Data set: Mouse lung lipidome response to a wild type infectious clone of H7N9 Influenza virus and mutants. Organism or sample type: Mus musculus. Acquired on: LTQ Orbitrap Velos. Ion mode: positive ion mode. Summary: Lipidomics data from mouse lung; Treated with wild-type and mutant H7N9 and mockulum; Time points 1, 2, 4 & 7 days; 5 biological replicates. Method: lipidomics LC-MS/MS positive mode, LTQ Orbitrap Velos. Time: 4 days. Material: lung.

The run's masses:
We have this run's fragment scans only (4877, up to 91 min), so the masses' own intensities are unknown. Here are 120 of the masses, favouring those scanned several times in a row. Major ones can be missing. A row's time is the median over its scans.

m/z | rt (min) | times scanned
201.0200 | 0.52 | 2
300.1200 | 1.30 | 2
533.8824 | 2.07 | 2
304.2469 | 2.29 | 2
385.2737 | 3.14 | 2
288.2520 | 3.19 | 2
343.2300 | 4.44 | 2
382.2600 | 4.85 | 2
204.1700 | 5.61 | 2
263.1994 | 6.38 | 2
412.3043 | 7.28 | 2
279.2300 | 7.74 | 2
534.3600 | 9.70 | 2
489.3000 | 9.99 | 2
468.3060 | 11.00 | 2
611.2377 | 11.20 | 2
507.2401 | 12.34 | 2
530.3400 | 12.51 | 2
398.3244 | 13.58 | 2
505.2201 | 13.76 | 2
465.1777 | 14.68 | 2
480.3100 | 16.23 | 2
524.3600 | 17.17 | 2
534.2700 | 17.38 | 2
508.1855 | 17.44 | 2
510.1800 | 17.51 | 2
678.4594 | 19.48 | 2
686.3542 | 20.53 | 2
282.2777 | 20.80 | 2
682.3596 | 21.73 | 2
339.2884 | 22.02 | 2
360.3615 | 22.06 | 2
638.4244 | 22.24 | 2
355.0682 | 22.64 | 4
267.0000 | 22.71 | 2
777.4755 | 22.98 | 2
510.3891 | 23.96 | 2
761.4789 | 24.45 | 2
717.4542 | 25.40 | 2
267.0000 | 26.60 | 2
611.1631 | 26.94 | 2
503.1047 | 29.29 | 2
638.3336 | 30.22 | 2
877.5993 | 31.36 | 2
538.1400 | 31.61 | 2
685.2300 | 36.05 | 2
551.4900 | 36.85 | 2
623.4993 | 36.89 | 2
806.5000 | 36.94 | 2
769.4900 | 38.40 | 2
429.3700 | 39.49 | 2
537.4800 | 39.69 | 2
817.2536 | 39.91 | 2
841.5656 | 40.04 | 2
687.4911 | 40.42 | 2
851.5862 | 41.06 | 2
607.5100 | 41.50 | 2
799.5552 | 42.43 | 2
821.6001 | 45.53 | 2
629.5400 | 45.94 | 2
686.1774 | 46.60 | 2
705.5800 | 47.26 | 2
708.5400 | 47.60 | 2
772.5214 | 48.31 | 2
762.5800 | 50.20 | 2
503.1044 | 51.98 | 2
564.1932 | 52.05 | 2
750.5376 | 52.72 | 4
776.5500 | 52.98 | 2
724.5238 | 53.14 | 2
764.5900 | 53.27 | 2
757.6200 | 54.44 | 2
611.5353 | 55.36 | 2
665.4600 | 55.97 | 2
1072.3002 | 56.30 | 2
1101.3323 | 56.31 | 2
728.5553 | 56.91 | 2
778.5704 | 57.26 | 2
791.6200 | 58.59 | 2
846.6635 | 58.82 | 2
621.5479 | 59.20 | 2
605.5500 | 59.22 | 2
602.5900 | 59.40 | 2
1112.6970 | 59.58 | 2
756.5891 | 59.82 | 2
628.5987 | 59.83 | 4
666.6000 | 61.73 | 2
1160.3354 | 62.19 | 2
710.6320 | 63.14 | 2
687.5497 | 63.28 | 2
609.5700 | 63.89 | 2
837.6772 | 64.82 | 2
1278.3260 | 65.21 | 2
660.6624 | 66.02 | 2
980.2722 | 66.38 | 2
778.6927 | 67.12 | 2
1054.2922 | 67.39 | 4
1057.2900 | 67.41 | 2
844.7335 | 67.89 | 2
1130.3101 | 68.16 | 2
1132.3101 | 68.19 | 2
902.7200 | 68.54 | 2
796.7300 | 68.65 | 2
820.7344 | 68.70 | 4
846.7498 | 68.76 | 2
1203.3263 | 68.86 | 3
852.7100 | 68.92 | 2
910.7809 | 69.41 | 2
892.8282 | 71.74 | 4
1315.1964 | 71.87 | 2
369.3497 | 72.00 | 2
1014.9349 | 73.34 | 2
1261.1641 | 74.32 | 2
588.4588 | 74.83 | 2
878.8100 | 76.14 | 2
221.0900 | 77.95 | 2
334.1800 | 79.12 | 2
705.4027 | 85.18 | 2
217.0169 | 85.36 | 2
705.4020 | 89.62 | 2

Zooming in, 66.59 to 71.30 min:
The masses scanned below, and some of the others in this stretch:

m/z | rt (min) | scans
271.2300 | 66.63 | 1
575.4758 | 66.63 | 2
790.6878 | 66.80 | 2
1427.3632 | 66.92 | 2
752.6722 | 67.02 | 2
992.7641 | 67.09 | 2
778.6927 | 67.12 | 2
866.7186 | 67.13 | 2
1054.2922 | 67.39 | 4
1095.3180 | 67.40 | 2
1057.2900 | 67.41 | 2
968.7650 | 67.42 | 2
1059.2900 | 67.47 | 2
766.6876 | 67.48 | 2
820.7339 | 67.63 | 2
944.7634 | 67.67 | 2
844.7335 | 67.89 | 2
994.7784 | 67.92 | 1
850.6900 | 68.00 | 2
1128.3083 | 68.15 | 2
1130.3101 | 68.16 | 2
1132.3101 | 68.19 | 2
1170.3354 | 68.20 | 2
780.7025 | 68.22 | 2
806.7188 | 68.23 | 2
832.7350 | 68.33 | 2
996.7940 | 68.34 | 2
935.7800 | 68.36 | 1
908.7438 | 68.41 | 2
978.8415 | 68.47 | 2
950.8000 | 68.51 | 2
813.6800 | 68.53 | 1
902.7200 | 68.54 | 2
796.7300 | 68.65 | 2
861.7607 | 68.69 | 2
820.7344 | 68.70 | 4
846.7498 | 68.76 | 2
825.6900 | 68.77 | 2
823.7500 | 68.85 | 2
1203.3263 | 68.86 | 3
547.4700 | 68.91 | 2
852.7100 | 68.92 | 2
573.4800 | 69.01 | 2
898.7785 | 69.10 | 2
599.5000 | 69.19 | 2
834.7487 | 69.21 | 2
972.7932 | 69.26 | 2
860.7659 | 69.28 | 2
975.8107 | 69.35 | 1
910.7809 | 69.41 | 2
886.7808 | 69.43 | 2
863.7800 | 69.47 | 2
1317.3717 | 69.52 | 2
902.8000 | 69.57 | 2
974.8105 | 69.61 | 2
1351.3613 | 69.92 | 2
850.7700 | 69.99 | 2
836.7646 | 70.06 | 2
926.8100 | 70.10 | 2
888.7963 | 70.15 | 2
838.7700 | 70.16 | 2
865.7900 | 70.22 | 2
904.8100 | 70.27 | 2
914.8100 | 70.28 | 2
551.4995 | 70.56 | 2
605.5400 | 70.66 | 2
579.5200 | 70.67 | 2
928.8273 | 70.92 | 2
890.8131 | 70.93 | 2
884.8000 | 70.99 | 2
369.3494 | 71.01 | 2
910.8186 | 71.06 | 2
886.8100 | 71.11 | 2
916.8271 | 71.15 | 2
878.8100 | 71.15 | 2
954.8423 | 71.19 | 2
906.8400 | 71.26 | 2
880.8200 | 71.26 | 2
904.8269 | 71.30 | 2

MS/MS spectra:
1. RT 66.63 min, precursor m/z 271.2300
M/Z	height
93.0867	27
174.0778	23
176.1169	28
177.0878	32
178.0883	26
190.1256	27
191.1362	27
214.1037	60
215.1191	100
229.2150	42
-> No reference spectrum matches. No confident formula.

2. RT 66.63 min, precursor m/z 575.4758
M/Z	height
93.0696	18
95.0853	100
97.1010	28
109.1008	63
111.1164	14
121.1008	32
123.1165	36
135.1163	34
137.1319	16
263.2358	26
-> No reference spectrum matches. Candidate ion formulas, none certain: C38H64NaO2+, score 0.19; C33H68O5P+, score 0.14. By mass alone: 137.1319 C10H17+, 135.1163 C10H15+, 123.1165 C9H15+, 121.1008 C9H13+, 111.1164 C8H15+, 109.1008 C8H13+, 97.1010 C7H13+, 95.0853 C7H11+, 93.0696 C7H9+.

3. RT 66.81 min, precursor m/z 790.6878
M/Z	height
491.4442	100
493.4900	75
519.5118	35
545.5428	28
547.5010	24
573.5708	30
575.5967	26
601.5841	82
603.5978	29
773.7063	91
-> The ion is C49H92NO6+. This scan alone may not settle the call.

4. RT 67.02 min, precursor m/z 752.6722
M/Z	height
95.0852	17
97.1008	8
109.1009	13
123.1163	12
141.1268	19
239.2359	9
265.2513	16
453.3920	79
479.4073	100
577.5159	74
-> triacylglycerol; TG 43:1; C46H86O6; [M+NH4]+. Only the total of carbons and double bonds is known.
Annotated peaks:
- 577.5159 C37H69O4+
- 479.4073 C30H55O4+
- 453.3920 C28H53O4+
- 265.2513 C18H33O+
- 239.2359 C16H31O+
- 141.1268 C9H17O+
- 123.1163 C9H15+
- 109.1009 C8H13+
- 97.1008 C7H13+
- 95.0852 C7H11+

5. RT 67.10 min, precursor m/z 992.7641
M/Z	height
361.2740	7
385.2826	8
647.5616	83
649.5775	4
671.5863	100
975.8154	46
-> The ion is C65H102NO6+. This scan alone may not settle the call.

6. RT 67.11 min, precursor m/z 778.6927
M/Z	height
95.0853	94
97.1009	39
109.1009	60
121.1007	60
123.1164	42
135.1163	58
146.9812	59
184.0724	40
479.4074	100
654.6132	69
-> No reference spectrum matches. No confident formula. By mass alone: 135.1163 C10H15+, 123.1164 C9H15+, 121.1007 C9H13+, 109.1009 C8H13+, 97.1009 C7H13+, 95.0853 C7H11+.

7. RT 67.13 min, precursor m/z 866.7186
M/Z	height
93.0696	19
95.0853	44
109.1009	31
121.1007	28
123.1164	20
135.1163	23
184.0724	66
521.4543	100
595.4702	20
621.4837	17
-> Level 3: TG 52:7 | C55H92O6 | [M+NH4]+.
Annotated peaks:
- 621.4837 C41H65O4+
- 595.4702 C39H63O4+
- 521.4543 C33H61O4+
- 135.1163 C10H15+
- 123.1164 C9H15+
- 121.1007 C9H13+
- 109.1009 C8H13+
- 95.0853 C7H11+
- 93.0696 C7H9+

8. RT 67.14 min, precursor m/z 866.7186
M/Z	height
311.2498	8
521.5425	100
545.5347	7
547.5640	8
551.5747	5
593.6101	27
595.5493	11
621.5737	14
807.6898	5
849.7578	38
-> Ion formula probably C55H96NO6+.

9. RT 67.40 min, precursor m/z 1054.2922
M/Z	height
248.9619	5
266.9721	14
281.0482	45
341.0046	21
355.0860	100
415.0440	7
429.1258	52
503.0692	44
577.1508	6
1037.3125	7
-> Likely siloxane background ion. This scan alone may not settle the call. Estimated probability 0.93.

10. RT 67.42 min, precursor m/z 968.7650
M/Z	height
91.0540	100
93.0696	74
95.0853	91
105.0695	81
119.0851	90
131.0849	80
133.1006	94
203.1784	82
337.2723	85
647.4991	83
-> Lipid: TG 60:12 (C63H98O6, [M+NH4]+).
Annotated peaks:
- 647.4991 C43H67O4+
- 337.2723 C21H37O3+
- 203.1784 C15H23+
- 133.1006 C10H13+
- 131.0849 C10H11+
- 119.0851 C9H11+
- 105.0695 C8H9+
- 95.0853 C7H11+
- 93.0696 C7H9+
- 91.0540 C7H7+

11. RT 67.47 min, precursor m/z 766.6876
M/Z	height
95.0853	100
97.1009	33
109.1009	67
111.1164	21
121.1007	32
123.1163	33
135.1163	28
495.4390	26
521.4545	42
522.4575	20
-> triacylglycerol; TG 44:1; C47H88O6; [M+NH4]+.
Annotated peaks:
- 521.4545 C33H61O4+
- 495.4390 C31H59O4+
- 135.1163 C10H15+
- 123.1163 C9H15+
- 121.1007 C9H13+
- 111.1164 C8H15+
- 109.1009 C8H13+
- 97.1009 C7H13+
- 95.0853 C7H11+

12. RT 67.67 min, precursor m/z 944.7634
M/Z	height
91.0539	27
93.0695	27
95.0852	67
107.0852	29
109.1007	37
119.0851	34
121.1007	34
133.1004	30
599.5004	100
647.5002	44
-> The ion is C61H102NO6+. Estimated probability 1.00. Class: Glycerolipids.
Annotated peaks:
- 647.5002 C43H67O4+
- 599.5004 C39H67O4+
- 133.1004 C10H13+
- 121.1007 C9H13+
- 119.0851 C9H11+
- 109.1007 C8H13+
- 107.0852 C8H11+
- 95.0852 C7H11+
- 93.0695 C7H9+
- 91.0539 C7H7+

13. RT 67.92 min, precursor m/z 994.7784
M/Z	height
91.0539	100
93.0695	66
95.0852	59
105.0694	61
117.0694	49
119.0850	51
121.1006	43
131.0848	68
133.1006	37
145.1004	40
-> Ion formula probably C65H104NO6+.
Annotated peaks:
- 145.1004 C11H13+
- 133.1006 C10H13+
- 131.0848 C10H11+
- 121.1006 C9H13+
- 119.0850 C9H11+
- 117.0694 C9H9+
- 105.0694 C8H9+
- 95.0852 C7H11+
- 93.0695 C7H9+
- 91.0539 C7H7+

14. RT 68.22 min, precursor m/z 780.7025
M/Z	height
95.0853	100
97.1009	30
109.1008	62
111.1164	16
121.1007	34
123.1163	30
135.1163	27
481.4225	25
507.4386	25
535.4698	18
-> Ion formula probably C48H94NO6+.
Annotated peaks:
- 535.4698 C34H63O4+
- 507.4386 C32H59O4+
- 481.4225 C30H57O4+
- 135.1163 C10H15+
- 123.1163 C9H15+
- 121.1007 C9H13+
- 111.1164 C8H15+
- 109.1008 C8H13+
- 97.1009 C7H13+
- 95.0853 C7H11+

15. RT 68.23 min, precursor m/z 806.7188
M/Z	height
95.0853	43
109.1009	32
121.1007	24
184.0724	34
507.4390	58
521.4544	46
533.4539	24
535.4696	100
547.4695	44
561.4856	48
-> [M+NH4]+ of TG 47:2, C50H92O6 (rule-based lipid annotation). Only the total of carbons and double bonds is known.
Annotated peaks:
- 561.4856 C36H65O4+
- 547.4695 C35H63O4+
- 535.4696 C34H63O4+
- 533.4539 C34H61O4+
- 521.4544 C33H61O4+
- 507.4390 C32H59O4+
- 121.1007 C9H13+
- 109.1009 C8H13+
- 95.0853 C7H11+

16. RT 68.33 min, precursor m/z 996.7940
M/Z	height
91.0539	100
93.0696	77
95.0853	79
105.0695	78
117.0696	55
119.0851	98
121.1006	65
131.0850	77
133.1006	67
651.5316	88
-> Ion formula probably C65H106NO6+.
Annotated peaks:
- 651.5316 C43H71O4+
- 133.1006 C10H13+
- 131.0850 C10H11+
- 121.1006 C9H13+
- 119.0851 C9H11+
- 117.0696 C9H9+
- 105.0695 C8H9+
- 95.0853 C7H11+
- 93.0696 C7H9+
- 91.0539 C7H7+

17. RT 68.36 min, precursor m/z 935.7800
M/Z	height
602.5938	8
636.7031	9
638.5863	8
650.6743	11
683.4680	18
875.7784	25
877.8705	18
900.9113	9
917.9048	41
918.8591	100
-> Ion formula probably C59H103N2O6+. This ion alone may not settle the call.

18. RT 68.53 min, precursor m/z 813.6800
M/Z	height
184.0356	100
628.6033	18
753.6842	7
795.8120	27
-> Ion C47H94N2O6P+, likely [M+H]+ of C47H93N2O6P; structure open. Estimated probability 0.96. Class: Sphingolipids.
Annotated peaks:
- 184.0356 C4H11NO5P+

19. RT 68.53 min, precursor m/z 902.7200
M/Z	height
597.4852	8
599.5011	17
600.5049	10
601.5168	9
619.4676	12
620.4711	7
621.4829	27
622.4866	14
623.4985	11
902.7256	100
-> [M+NH4]+ of TG 55:10, C58H92O6 (rule-based lipid annotation).
Annotated peaks:
- 902.7256 C58H96NO6+ (precursor)
- 623.4985 C41H67O4+
- 621.4829 C41H65O4+
- 619.4676 C41H63O4+
- 601.5168 C39H69O4+
- 599.5011 C39H67O4+
- 597.4852 C39H65O4+

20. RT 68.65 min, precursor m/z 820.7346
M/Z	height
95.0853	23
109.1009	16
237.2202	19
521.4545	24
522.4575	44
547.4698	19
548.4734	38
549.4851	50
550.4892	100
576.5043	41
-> triacylglycerol; TG 48:2; C51H94O6; [M+NH4]+.
Annotated peaks:
- 549.4851 C35H65O4+
- 547.4698 C35H63O4+
- 521.4545 C33H61O4+
- 237.2202 C16H29O+
- 109.1009 C8H13+
- 95.0853 C7H11+

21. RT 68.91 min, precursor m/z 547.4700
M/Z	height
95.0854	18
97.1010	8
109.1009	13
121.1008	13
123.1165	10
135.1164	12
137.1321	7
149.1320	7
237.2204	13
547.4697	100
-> Ion C35H63O4+, likely [M+H-H2O]+ of C35H64O5; structure open. Estimated probability 0.92. Class: Glycerolipids.
Annotated peaks:
- 547.4697 C35H63O4+ (precursor)
- 237.2204 C16H29O+
- 149.1320 C11H17+
- 137.1321 C10H17+
- 135.1164 C10H15+
- 123.1165 C9H15+
- 121.1008 C9H13+
- 109.1009 C8H13+
- 97.1010 C7H13+
- 95.0854 C7H11+

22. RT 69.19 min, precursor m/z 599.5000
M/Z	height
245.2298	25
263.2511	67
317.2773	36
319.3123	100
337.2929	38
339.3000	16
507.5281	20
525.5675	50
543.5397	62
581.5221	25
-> Ion formula probably C39H67O4+. Some main peaks are unassigned, so the spectrum may be mixed.

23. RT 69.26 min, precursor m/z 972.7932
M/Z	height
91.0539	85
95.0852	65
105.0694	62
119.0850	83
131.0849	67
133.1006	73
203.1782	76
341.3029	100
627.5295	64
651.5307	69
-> Ion C63H106NO6+, likely [M+NH4]+ of C63H102O6; structure open. Estimated probability 0.99. Class: Glycerolipids.
Annotated peaks:
- 651.5307 C43H71O4+
- 627.5295 C41H71O4+
- 341.3029 C21H41O3+
- 203.1782 C15H23+
- 133.1006 C10H13+
- 131.0849 C10H11+
- 119.0850 C9H11+
- 105.0694 C8H9+
- 95.0852 C7H11+
- 91.0539 C7H7+

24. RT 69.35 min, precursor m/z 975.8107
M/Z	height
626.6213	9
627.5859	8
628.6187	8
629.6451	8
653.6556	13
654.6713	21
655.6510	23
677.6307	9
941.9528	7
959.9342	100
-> Ion formula probably C63H108NO6+. The selected precursor is its M+1 isotope peak.

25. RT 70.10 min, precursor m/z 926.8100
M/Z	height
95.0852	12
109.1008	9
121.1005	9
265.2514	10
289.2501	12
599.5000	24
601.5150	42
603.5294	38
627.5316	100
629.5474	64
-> triacylglycerol; TG 56:5; C59H104O6; [M+NH4]+.
Annotated peaks:
- 629.5474 C41H73O4+
- 627.5316 C41H71O4+
- 601.5150 C39H69O4+
- 599.5000 C39H67O4+
- 265.2514 C18H33O+
- 121.1005 C9H13+
- 109.1008 C8H13+
- 95.0852 C7H11+

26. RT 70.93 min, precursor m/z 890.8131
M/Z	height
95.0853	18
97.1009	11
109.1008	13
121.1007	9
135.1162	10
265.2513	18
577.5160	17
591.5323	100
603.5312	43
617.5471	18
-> [M+NH4]+ of TG 53:2, C56H104O6 (rule-based lipid annotation).
Annotated peaks:
- 617.5471 C40H73O4+
- 603.5312 C39H71O4+
- 591.5323 C38H71O4+
- 577.5160 C37H69O4+
- 265.2513 C18H33O+
- 135.1162 C10H15+
- 121.1007 C9H13+
- 109.1008 C8H13+
- 97.1009 C7H13+
- 95.0853 C7H11+

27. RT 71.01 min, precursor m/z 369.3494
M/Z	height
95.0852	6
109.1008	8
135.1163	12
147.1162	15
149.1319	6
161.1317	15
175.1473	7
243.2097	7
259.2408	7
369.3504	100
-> The ion is C27H45+. Estimated probability 1.00. Class: Steroids and steroid derivatives.
Annotated peaks:
- 369.3504 C27H45+ (precursor)
- 259.2408 C19H31+
- 243.2097 C18H27+
- 175.1473 C13H19+
- 161.1317 C12H17+
- 149.1319 C11H17+
- 147.1162 C11H15+
- 135.1163 C10H15+
- 109.1008 C8H13+
- 95.0852 C7H11+

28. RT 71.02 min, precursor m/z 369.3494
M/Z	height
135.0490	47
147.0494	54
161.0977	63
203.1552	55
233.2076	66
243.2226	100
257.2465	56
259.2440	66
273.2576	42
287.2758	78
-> The ion is C27H45+. This scan alone may not settle the call. Some main peaks are unassigned, so the spectrum may be mixed.

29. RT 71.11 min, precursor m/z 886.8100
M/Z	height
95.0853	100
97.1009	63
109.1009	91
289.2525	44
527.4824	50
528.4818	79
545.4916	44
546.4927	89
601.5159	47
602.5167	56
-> Ion formula probably C57H106NO5+. The selected precursor is its M+2 isotope peak. Estimated probability 0.62.

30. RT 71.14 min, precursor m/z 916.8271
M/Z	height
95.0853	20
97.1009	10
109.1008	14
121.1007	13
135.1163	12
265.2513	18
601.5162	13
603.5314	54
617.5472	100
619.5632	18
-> triacylglycerol; TG 55:3; C58H106O6; [M+NH4]+.
Annotated peaks:
- 619.5632 C40H75O4+
- 617.5472 C40H73O4+
- 603.5314 C39H71O4+
- 601.5162 C39H69O4+
- 265.2513 C18H33O+
- 135.1163 C10H15+
- 121.1007 C9H13+
- 109.1008 C8H13+
- 97.1009 C7H13+
- 95.0853 C7H11+

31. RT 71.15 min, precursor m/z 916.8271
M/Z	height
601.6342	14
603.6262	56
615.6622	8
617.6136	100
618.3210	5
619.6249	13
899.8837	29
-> Ion formula probably C58H110NO6+.

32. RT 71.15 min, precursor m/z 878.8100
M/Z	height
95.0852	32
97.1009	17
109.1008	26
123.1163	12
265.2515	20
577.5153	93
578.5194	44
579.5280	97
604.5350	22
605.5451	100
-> [M+NH4]+ of TG 52:1, C55H104O6 (rule-based lipid annotation).
Annotated peaks:
- 577.5153 C37H69O4+
- 265.2515 C18H33O+
- 123.1163 C9H15+
- 109.1008 C8H13+
- 97.1009 C7H13+
- 95.0852 C7H11+

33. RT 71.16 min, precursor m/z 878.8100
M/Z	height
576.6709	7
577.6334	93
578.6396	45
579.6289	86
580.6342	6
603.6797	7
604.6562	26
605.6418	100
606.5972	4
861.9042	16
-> The ion is C55H108NO6+. Estimated probability 0.98. Class: Glycerolipids. This scan alone may not settle the call.
Annotated peaks:
- 603.6797 C43H87+

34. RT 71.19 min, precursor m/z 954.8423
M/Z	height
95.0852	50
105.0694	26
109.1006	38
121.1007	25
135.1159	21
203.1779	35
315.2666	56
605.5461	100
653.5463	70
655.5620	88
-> Level 3: TG 58:5 | C61H108O6 | [M+NH4]+.
Annotated peaks:
- 655.5620 C43H75O4+
- 653.5463 C43H73O4+
- 605.5461 C39H73O4+
- 315.2666 C22H35O+
- 203.1779 C15H23+
- 135.1159 C10H15+
- 121.1007 C9H13+
- 109.1006 C8H13+
- 105.0694 C8H9+
- 95.0852 C7H11+

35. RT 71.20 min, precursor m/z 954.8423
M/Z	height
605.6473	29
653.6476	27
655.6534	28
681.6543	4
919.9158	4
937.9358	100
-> Ion formula probably C61H112NO6+. This scan alone may not settle the call. Some main peaks are unassigned, so the spectrum may be mixed.

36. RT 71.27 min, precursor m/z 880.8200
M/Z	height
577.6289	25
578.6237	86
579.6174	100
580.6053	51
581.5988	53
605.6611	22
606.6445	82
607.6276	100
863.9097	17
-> Ion formula probably C55H108NO6+. The selected precursor is its M+2 isotope peak.

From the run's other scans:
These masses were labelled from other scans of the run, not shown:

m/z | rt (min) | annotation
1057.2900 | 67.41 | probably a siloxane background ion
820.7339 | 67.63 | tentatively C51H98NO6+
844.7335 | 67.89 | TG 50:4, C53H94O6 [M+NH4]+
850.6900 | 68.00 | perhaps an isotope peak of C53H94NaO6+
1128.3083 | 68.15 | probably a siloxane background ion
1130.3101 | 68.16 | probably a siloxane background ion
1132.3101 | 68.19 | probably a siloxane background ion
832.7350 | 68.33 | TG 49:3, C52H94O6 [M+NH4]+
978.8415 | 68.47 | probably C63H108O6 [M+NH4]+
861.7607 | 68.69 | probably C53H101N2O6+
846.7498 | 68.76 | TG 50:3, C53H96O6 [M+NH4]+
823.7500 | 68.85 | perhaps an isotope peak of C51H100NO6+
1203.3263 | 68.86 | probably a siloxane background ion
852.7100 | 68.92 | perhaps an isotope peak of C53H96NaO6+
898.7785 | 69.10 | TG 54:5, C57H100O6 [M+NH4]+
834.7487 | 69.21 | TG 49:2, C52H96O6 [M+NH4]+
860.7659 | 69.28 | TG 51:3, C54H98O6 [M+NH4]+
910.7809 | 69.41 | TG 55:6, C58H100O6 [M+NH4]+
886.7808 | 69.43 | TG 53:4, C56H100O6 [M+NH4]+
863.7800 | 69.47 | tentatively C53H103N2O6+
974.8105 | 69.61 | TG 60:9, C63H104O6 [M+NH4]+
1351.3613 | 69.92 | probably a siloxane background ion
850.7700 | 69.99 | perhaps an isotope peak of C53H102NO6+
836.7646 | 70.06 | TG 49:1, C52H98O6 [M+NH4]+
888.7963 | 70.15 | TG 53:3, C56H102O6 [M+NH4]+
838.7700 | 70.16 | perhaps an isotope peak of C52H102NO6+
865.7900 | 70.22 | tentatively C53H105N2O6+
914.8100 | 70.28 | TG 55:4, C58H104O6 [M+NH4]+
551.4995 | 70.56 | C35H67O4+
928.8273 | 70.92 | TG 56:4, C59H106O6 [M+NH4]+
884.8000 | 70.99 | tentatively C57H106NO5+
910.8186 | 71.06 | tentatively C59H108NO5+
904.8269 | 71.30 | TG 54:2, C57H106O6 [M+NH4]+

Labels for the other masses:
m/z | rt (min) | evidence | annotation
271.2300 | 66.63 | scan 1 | unknown
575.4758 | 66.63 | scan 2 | unknown
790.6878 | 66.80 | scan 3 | probably C49H92NO6+
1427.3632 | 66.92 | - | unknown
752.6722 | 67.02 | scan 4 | TG 43:1, C46H86O6 [M+NH4]+
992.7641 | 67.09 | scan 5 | probably C65H102NO6+
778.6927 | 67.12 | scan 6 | unknown
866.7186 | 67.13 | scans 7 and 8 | TG 52:7, C55H92O6 [M+NH4]+
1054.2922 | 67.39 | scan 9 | probably a siloxane background ion
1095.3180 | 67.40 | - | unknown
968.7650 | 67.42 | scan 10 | TG 60:12, C63H98O6 [M+NH4]+
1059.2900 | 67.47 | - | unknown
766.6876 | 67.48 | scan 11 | TG 44:1, C47H88O6 [M+NH4]+
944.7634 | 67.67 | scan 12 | C61H102NO6+
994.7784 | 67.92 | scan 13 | tentatively C65H104NO6+
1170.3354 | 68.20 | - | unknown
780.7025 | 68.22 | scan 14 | tentatively C48H94NO6+
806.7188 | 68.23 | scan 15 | TG 47:2, C50H92O6 [M+NH4]+
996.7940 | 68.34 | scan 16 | tentatively C65H106NO6+
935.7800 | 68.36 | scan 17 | tentatively C59H103N2O6+
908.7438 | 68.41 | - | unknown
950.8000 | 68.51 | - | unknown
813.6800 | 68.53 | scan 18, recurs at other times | probably C47H93N2O6P [M+H]+ (perhaps background, or a peak's tail)
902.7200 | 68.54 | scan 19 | TG 55:10, C58H92O6 [M+NH4]+
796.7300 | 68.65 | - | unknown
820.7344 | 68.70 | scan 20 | TG 48:2, C51H94O6 [M+NH4]+
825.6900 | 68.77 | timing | probably [M+Na]+ of the molecule that gives 820.7344 (TG 48:2)
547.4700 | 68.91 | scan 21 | probably C35H64O5 [M+H-H2O]+
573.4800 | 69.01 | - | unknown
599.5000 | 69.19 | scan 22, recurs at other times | tentatively C39H67O4+ (the spectrum may be mixed) (perhaps background, or a peak's tail)
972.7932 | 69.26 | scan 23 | probably C63H102O6 [M+NH4]+
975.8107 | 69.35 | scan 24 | perhaps an isotope peak of C63H108NO6+
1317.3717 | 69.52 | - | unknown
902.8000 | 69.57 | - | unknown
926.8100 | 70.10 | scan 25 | TG 56:5, C59H104O6 [M+NH4]+
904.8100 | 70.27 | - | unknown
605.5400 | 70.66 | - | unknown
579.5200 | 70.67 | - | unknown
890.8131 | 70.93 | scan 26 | TG 53:2, C56H104O6 [M+NH4]+
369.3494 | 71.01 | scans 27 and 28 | C27H45+
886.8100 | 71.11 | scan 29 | perhaps an isotope peak of C57H106NO5+
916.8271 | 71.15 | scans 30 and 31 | TG 55:3, C58H106O6 [M+NH4]+
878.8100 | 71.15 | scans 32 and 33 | TG 52:1, C55H104O6 [M+NH4]+
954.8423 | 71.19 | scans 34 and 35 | TG 58:5, C61H108O6 [M+NH4]+
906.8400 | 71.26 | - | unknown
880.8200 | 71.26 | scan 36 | perhaps an isotope peak of C55H108NO6+

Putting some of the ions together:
- At 68.70 min, 2 masses probably come from one molecule, TG 48:2 (C51H94O6): 820.7344 [M+NH4]+ and 825.6900 [M+Na]+.